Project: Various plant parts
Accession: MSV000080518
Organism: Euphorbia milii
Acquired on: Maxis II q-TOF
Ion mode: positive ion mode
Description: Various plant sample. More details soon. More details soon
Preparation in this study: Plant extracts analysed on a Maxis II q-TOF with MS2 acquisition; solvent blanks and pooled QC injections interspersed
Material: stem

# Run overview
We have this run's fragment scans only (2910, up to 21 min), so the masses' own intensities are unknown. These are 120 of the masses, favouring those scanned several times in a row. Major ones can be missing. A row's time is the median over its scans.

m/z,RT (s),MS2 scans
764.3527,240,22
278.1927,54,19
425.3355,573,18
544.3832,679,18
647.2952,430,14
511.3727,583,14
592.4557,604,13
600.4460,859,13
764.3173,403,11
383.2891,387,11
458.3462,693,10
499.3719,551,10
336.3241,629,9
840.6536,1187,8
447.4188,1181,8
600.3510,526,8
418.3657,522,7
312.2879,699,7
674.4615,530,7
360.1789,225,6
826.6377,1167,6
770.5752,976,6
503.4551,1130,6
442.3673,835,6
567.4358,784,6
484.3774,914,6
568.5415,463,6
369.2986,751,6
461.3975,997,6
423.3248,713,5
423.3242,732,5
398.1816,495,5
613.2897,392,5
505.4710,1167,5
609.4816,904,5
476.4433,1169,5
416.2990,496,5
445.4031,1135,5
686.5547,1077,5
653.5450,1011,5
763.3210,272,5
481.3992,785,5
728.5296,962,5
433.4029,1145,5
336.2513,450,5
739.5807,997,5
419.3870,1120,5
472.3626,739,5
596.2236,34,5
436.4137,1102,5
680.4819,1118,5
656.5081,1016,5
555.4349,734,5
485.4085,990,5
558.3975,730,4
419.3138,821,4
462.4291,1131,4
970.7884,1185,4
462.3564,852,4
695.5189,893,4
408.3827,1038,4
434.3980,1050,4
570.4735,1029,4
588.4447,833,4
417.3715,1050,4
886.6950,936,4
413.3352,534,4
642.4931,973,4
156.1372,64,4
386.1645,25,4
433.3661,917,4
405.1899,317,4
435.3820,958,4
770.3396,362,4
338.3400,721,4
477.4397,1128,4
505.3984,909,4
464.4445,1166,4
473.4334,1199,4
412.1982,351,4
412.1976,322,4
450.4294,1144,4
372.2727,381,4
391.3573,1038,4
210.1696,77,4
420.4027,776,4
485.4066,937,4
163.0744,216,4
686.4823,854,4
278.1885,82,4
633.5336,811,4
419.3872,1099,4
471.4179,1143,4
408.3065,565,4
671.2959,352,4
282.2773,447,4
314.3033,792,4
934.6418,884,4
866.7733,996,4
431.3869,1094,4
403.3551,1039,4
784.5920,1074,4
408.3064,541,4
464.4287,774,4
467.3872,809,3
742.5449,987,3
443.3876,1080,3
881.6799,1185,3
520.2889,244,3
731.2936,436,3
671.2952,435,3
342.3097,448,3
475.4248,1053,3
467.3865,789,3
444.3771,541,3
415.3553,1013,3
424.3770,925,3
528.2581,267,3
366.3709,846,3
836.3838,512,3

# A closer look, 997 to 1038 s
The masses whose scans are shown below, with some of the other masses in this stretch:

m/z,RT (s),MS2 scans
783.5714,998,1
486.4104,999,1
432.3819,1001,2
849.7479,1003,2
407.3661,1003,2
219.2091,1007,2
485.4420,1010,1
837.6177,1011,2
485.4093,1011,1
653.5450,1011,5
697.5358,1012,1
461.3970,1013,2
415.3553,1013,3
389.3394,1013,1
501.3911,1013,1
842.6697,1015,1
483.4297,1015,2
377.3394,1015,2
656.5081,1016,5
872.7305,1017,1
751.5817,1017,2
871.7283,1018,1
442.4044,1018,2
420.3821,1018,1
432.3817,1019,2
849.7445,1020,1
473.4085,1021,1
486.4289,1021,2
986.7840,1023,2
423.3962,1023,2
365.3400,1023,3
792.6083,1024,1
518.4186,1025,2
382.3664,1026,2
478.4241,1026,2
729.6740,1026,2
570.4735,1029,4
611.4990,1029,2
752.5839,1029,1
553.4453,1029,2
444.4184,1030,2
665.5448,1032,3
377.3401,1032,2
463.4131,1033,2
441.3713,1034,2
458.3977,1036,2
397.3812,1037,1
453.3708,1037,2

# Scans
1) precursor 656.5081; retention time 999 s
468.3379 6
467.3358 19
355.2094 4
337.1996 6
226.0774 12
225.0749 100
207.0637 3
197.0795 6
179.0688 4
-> Likely formula C37H66O8 ([M+NH4]+, ion C37H70NO8+). This scan alone may not settle the call.
Peak assignments:
179.0688 C10H11O3+
197.0795 C10H13O4+
225.0749 C11H13O5+
337.1996 C19H29O5+
467.3358 C27H47O6+

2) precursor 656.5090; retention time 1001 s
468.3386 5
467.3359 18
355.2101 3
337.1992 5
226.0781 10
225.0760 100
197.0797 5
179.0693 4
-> Likely formula C37H66O8 ([M+NH4]+, ion C37H70NO8+). This scan alone may not settle the call.
Peak assignments:
197.0797 C10H13O4+
225.0760 C11H13O5+
337.1992 C19H29O5+
467.3359 C27H47O6+

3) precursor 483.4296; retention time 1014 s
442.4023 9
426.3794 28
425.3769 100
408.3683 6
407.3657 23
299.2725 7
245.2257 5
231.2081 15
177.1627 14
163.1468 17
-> Tentative composition C32H55N2O+.
Peak assignments:
163.1468 C12H19+
177.1627 C13H21+
231.2081 C17H27+
245.2257 C18H29+
299.2725 C22H35+
407.3657 C30H47+
425.3769 C30H49O+
442.4023 C30H52NO+

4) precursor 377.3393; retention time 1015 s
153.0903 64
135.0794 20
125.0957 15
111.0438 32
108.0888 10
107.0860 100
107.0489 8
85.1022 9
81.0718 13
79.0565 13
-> Ranked ion formulas (unconfirmed): C25H45O2+, score 0.62. If C25H45O2+: fragment formulas: 153.0903 C9H13O2+, 135.0794 C9H11O+, 125.0957 C8H13O+, 111.0438 C6H7O2+, 107.0860 C8H11+, 107.0489 C7H7O+, 85.1022 C6H13+.

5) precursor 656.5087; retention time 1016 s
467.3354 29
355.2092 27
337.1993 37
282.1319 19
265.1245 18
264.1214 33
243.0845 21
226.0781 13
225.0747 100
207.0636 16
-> The ion is C37H70NO8+. Likely class: Carboxylic acids and derivatives.
Peak assignments:
207.0636 C11H11O4+
225.0747 C11H13O5+
243.0845 C11H15O6+
264.1214 C14H18NO4+
265.1245 C18H17O2+
282.1319 C14H20NO5+
337.1993 C19H29O5+
467.3354 C27H47O6+

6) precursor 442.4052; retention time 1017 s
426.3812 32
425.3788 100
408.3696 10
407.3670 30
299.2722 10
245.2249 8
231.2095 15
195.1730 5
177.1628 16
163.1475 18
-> Tentative composition C30H52NO+. Another ion of the same compound would help confirm this.
Peak assignments:
163.1475 C12H19+
177.1628 C13H21+
195.1730 C13H23O+
231.2095 C17H27+
245.2249 C18H29+
299.2722 C22H35+
407.3670 C30H47+
425.3788 C30H49O+

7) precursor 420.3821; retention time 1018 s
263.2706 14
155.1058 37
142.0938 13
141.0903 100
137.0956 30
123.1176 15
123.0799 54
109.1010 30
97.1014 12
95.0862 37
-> Likely formula C27H46O2 ([M+NH4]+, ion C27H50NO2+).
Peak assignments:
95.0862 C7H11+
97.1014 C7H13+
109.1010 C8H13+
123.0799 C8H11O+
123.1176 C9H15+
137.0956 C9H13O+
141.0903 C8H13O2+
155.1058 C9H15O2+
263.2706 C19H35+

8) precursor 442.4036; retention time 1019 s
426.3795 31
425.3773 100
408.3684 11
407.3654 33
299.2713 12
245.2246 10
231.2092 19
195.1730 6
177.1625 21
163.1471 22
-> Tentative composition C30H52NO+. Another ion of the same compound would help confirm this.
Peak assignments:
163.1471 C12H19+
177.1625 C13H21+
195.1730 C13H23O+
231.2092 C17H27+
245.2246 C18H29+
299.2713 C22H35+
407.3654 C30H47+
425.3773 C30H49O+

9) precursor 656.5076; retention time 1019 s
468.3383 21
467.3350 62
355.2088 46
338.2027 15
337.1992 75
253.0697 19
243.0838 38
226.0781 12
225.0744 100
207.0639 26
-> Likely formula C37H66O8 ([M+NH4]+, ion C37H70NO8+).
Peak assignments:
207.0639 C11H11O4+
225.0744 C11H13O5+
243.0838 C11H15O6+
253.0697 C12H13O6+
337.1992 C19H29O5+
467.3350 C27H47O6+

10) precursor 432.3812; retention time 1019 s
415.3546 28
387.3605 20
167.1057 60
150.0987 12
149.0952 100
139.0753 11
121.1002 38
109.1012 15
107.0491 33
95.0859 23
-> Tentative composition C28H50NO2+. This scan alone may not settle the call.
Peak assignments:
95.0859 C7H11+
107.0491 C7H7O+
109.1012 C8H13+
121.1002 C9H13+
139.0753 C8H11O2+
149.0952 C10H13O+
167.1057 C10H15O2+
387.3605 C27H47O+
415.3546 C28H47O2+

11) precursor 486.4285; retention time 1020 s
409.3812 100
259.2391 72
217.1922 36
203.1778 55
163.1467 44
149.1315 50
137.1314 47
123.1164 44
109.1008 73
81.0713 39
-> Likely formula C32H52O2 ([M+NH4]+, ion C32H56NO2+).
Peak assignments:
81.0713 C6H9+
109.1008 C8H13+
123.1164 C9H15+
137.1314 C10H17+
149.1315 C11H17+
163.1467 C12H19+
203.1778 C15H23+
217.1922 C16H25+
259.2391 C19H31+
409.3812 C30H49+

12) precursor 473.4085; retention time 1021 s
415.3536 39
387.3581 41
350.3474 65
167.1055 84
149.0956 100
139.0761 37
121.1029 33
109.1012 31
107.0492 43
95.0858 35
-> Tentative composition C30H53N2O2+. Another ion of the same compound would help confirm this.
Peak assignments:
95.0858 C7H11+
107.0492 C7H7O+
109.1012 C8H13+
121.1029 C9H13+
139.0761 C8H11O2+
149.0956 C10H13O+
167.1055 C10H15O2+
387.3581 C27H47O+
415.3536 C28H47O2+

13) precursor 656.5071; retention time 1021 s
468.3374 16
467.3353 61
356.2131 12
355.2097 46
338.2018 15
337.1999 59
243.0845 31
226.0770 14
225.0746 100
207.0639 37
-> Likely formula C37H66O8 ([M+NH4]+, ion C37H70NO8+). Likely class: Carboxylic acids and derivatives.
Peak assignments:
207.0639 C11H11O4+
225.0746 C11H13O5+
243.0845 C11H15O6+
337.1999 C19H29O5+
355.2097 C19H31O6+
467.3353 C27H47O6+

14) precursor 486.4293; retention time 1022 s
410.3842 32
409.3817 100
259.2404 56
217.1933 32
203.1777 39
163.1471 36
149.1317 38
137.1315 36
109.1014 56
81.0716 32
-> Likely formula C32H52O2 ([M+NH4]+, ion C32H56NO2+).
Peak assignments:
81.0716 C6H9+
109.1014 C8H13+
137.1315 C10H17+
149.1317 C11H17+
163.1471 C12H19+
203.1777 C15H23+
217.1933 C16H25+
259.2404 C19H31+
409.3817 C30H49+

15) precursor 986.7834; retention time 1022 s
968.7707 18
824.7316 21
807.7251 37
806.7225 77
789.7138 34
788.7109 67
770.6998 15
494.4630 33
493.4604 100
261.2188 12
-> Losses from the precursor: H2O to 968.7707, C6H10O5 to 824.7316, C6H12O6 to 806.7225.

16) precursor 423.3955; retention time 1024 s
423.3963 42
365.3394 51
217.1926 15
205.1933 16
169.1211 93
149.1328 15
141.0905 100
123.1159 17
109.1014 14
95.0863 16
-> Tentative composition C31H51+. This scan alone may not settle the call. Some main peaks are unassigned, so the spectrum may be mixed.

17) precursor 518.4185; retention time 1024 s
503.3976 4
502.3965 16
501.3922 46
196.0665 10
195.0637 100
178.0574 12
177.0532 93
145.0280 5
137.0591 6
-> Likely formula C32H52O4 ([M+NH4]+, ion C32H56NO4+).
Peak assignments:
137.0591 C8H9O2+
145.0280 C9H5O2+
177.0532 C10H9O3+
195.0637 C10H11O4+
501.3922 C32H53O4+
Possible structures for C32H52O4 [M+NH4]+ (probability):
0.17 CCCCCCCCC=CCCCCCCCCCCCCOC(=O)C=Cc1ccc(O)c(OC)c1 (in silico)
0.83 something else

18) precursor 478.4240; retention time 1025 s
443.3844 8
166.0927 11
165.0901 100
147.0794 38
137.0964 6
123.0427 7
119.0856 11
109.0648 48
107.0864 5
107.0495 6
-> Tentative composition C30H56NO3+.
Peak assignments:
107.0495 C7H7O+
107.0864 C8H11+
109.0648 C7H9O+
119.0856 C9H11+
123.0427 C7H7O2+
137.0964 C9H13O+
147.0794 C10H11O+
165.0901 C10H13O2+
443.3844 C30H51O2+

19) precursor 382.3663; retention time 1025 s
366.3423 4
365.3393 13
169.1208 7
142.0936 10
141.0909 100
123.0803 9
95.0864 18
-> Tentative composition C24H48NO2+.
Peak assignments:
95.0864 C7H11+
123.0803 C8H11O+
141.0909 C8H13O2+
169.1208 C10H17O2+
365.3393 C24H45O2+

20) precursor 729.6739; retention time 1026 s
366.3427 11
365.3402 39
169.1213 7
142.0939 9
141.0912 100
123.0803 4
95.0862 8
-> Tentative composition C48H89O4+.
Peak assignments:
95.0862 C7H11+
123.0803 C8H11O+
141.0912 C8H13O2+
169.1213 C10H17O2+
365.3402 C24H45O2+

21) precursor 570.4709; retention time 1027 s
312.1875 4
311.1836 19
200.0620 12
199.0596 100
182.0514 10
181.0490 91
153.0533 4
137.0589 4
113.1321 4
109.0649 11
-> Likely formula C33H60O6 ([M+NH4]+, ion C33H64NO6+).
Peak assignments:
109.0649 C7H9O+
181.0490 C9H9O4+
199.0596 C9H11O5+
311.1836 C17H27O5+
Possible structures for C33H60O6 [M+NH4]+ (probability):
0.16 tris(2-ethylhexyl) cyclohexane-1,2,4-tricarboxylate, CCCCC(CC)COC(=O)C1CCC(C(=O)OCC(CC)CCCC)C(C(=O)OCC(CC)CCCC)C1
0.09 tris(2-ethylhexyl) cyclohexane-1,2,3-tricarboxylate, CCCCC(CC)COC(=O)C1CCCC(C(=O)OCC(CC)CCCC)C1C(=O)OCC(CC)CCCC
0.07 tris(2-ethylhexyl) cyclohexane-1,3,5-tricarboxylate, CCCCC(CC)COC(=O)C1CC(C(=O)OCC(CC)CCCC)CC(C(=O)OCC(CC)CCCC)C1
0.06 trioctyl cyclohexane-1,3,5-tricarboxylate, CCCCCCCCOC(=O)C1CC(C(=O)OCCCCCCCC)CC(C(=O)OCCCCCCCC)C1
0.05 tris(6-methylheptyl) cyclohexane-1,2,3-tricarboxylate, CC(C)CCCCCOC(=O)C1CCCC(C(=O)OCCCCCC(C)C)C1C(=O)OCCCCCC(C)C
0.57 something else

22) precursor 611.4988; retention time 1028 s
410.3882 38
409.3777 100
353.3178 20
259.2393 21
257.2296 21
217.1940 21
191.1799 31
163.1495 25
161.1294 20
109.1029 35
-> Tentative composition C35H67N2O6+. Another ion of the same compound would help confirm this.
Peak assignments:
109.1029 C8H13+
161.1294 C7H17N2O2+
163.1495 C12H19+
191.1799 C14H23+
217.1940 C16H25+
353.3178 C21H41N2O2+
409.3777 C25H49N2O2+

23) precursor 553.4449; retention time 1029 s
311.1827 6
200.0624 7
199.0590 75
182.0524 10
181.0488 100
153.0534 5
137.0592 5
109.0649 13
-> Elutes with scan 21, and the two masses fit one molecule, C33H60O6, as [M+NH4]+ there and [M+H]+ here. So this ion is probably C33H61O6+.
Peak assignments:
109.0649 C7H9O+
137.0592 C8H9O2+
153.0534 C8H9O3+
181.0488 C9H9O4+
199.0590 C9H11O5+
311.1827 C17H27O5+
Possible structures for C33H60O6 [M+H]+ (probability):
0.13 tris(2-ethylhexyl) cyclohexane-1,2,4-tricarboxylate, CCCCC(CC)COC(=O)C1CCC(C(=O)OCC(CC)CCCC)C(C(=O)OCC(CC)CCCC)C1
0.13 tris(2-ethylhexyl) cyclohexane-1,2,3-tricarboxylate, CCCCC(CC)COC(=O)C1CCCC(C(=O)OCC(CC)CCCC)C1C(=O)OCC(CC)CCCC
0.06 trioctyl cyclohexane-1,3,5-tricarboxylate, CCCCCCCCOC(=O)C1CC(C(=O)OCCCCCCCC)CC(C(=O)OCCCCCCCC)C1
0.04 tris(2-ethylhexyl) cyclohexane-1,3,5-tricarboxylate, CCCCC(CC)COC(=O)C1CC(C(=O)OCC(CC)CCCC)CC(C(=O)OCC(CC)CCCC)C1
0.03 tris(6-methylheptyl) cyclohexane-1,3,5-tricarboxylate, CC(C)CCCCCOC(=O)C1CC(C(=O)OCCCCCC(C)C)CC(C(=O)OCCCCCC(C)C)C1
0.61 something else

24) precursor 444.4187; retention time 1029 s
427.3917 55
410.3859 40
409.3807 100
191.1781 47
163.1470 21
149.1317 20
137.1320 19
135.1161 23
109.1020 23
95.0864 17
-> Likely formula C30H50O ([M+NH4]+, ion C30H54NO+). Likely class: Prenol lipids.
Peak assignments:
95.0864 C7H11+
109.1020 C8H13+
135.1161 C10H15+
137.1320 C10H17+
149.1317 C11H17+
163.1470 C12H19+
191.1781 C14H23+
409.3807 C30H49+
427.3917 C30H51O+

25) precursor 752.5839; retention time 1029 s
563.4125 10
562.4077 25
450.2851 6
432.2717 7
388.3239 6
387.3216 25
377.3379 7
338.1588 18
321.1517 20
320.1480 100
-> Ranked ion formulas (unconfirmed): C47H78NO6+, score 0.22.

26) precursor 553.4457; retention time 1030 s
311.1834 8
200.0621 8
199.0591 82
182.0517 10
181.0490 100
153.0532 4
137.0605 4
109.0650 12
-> Appears at about the same time as scan 21, and the two masses fit one molecule, C33H60O6, as [M+NH4]+ there and [M+H]+ here. The ion is then C33H61O6+.
Peak assignments:
109.0650 C7H9O+
137.0605 C8H9O2+
181.0490 C9H9O4+
199.0591 C9H11O5+
311.1834 C17H27O5+
Possible structures for C33H60O6 [M+H]+ (probability):
0.13 tris(2-ethylhexyl) cyclohexane-1,2,4-tricarboxylate, CCCCC(CC)COC(=O)C1CCC(C(=O)OCC(CC)CCCC)C(C(=O)OCC(CC)CCCC)C1
0.13 tris(2-ethylhexyl) cyclohexane-1,2,3-tricarboxylate, CCCCC(CC)COC(=O)C1CCCC(C(=O)OCC(CC)CCCC)C1C(=O)OCC(CC)CCCC
0.06 trioctyl cyclohexane-1,3,5-tricarboxylate, CCCCCCCCOC(=O)C1CC(C(=O)OCCCCCCCC)CC(C(=O)OCCCCCCCC)C1
0.04 tris(2-ethylhexyl) cyclohexane-1,3,5-tricarboxylate, CCCCC(CC)COC(=O)C1CC(C(=O)OCC(CC)CCCC)CC(C(=O)OCC(CC)CCCC)C1
0.03 tris(6-methylheptyl) cyclohexane-1,3,5-tricarboxylate, CC(C)CCCCCOC(=O)C1CC(C(=O)OCCCCCC(C)C)CC(C(=O)OCCCCCC(C)C)C1
0.61 something else

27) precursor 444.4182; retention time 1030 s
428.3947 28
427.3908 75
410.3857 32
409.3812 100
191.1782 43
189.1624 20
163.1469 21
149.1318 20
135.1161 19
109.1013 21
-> The ion is C30H54NO+.
Peak assignments:
109.1013 C8H13+
135.1161 C10H15+
149.1318 C11H17+
163.1469 C12H19+
189.1624 C14H21+
191.1782 C14H23+
409.3812 C30H49+
427.3908 C30H51O+

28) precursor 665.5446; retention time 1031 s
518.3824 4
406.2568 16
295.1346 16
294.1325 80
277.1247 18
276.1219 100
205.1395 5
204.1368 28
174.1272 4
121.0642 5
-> Tentative composition C39H73N2O6+.
Peak assignments:
121.0642 C8H9O+
174.1272 C12H16N+
204.1368 C13H18NO+
276.1219 C15H18NO4+
294.1325 C15H20NO5+

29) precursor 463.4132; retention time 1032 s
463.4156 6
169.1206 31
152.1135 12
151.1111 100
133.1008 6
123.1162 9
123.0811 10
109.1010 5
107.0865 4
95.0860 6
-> Tentative composition C30H55O3+.
Peak assignments:
95.0860 C7H11+
107.0865 C8H11+
109.1010 C8H13+
123.0811 C8H11O+
123.1162 C9H15+
133.1008 C10H13+
151.1111 C10H15O+
169.1206 C10H17O2+
463.4156 C30H55O3+ (precursor)

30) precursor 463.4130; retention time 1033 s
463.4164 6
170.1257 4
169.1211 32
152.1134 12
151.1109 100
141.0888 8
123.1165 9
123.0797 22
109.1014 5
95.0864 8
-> Tentative composition C30H55O3+.
Peak assignments:
95.0864 C7H11+
109.1014 C8H13+
123.0797 C8H11O+
123.1165 C9H15+
151.1109 C10H15O+
169.1211 C10H17O2+
463.4164 C30H55O3+ (precursor)

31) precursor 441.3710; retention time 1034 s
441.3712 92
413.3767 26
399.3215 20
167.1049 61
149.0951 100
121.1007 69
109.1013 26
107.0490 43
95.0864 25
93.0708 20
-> The ion is C30H49O2+.
Peak assignments:
93.0708 C7H9+
95.0864 C7H11+
107.0490 C7H7O+
109.1013 C8H13+
121.1007 C9H13+
149.0951 C10H13O+
167.1049 C10H15O2+
399.3215 C27H43O2+
413.3767 C29H49O+
441.3712 C30H49O2+ (precursor)

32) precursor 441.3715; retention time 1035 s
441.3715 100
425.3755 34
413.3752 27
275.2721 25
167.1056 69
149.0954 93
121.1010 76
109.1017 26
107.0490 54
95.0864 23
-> The ion is C30H49O2+.
Peak assignments:
95.0864 C7H11+
107.0490 C7H7O+
109.1017 C8H13+
121.1010 C9H13+
149.0954 C10H13O+
167.1056 C10H15O2+
275.2721 C20H35+
413.3752 C29H49O+
441.3715 C30H49O2+ (precursor)

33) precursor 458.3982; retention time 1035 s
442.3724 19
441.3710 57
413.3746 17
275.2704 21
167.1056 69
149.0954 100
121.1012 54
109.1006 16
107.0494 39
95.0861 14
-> Tentative composition C30H52NO2+.
Peak assignments:
95.0861 C7H11+
107.0494 C7H7O+
109.1006 C8H13+
121.1012 C9H13+
149.0954 C10H13O+
167.1056 C10H15O2+
275.2704 C20H35+
413.3746 C29H49O+
441.3710 C30H49O2+

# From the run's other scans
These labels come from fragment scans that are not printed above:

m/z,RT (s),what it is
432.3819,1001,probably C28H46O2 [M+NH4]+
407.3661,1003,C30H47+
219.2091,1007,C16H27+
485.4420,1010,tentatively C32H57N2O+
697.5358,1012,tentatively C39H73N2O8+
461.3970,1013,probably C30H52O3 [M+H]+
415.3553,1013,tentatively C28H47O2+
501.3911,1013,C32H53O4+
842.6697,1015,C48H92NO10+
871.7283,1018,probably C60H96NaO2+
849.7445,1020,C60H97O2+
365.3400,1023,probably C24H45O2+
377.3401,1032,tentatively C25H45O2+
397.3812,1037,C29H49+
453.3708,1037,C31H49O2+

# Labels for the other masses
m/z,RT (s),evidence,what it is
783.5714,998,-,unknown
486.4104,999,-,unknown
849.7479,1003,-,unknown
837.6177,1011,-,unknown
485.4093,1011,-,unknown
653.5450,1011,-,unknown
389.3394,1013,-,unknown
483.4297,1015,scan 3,tentatively C32H55N2O+
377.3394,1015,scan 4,unknown
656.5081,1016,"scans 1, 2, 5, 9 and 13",probably C37H66O8 [M+NH4]+
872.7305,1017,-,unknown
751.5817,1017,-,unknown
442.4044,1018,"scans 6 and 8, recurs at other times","tentatively C30H52NO+ (perhaps background, or a peak's tail)"
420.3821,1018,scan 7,probably C27H46O2 [M+NH4]+
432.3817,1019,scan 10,tentatively C28H50NO2+
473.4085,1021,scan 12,tentatively C30H53N2O2+
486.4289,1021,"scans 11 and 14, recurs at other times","probably C32H52O2 [M+NH4]+ (perhaps background, or a peak's tail)"
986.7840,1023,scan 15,unknown
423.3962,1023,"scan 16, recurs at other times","tentatively C31H51+ (the spectrum may be mixed) (perhaps background, or a peak's tail)"
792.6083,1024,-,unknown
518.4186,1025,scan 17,probably C32H52O4 [M+NH4]+
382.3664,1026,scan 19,tentatively C24H48NO2+
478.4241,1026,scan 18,tentatively C30H56NO3+
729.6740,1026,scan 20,tentatively C48H89O4+
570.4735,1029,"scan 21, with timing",probably [M+NH4]+ of the molecule that gives 553.4453 (C33H60O6)
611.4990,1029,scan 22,tentatively C35H67N2O6+
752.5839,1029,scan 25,unknown
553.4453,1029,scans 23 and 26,probably C33H60O6 [M+H]+
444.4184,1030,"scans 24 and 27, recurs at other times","probably C30H50O [M+NH4]+ (perhaps background, or a peak's tail)"
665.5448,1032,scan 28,tentatively C39H73N2O6+
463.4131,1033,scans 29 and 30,tentatively C30H55O3+
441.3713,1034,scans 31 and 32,C30H49O2+
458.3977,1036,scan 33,tentatively C30H52NO2+

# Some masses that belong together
- At 1029 s, 2 masses probably come from one molecule, C33H60O6: 553.4453 [M+H]+ and 570.4735 [M+NH4]+.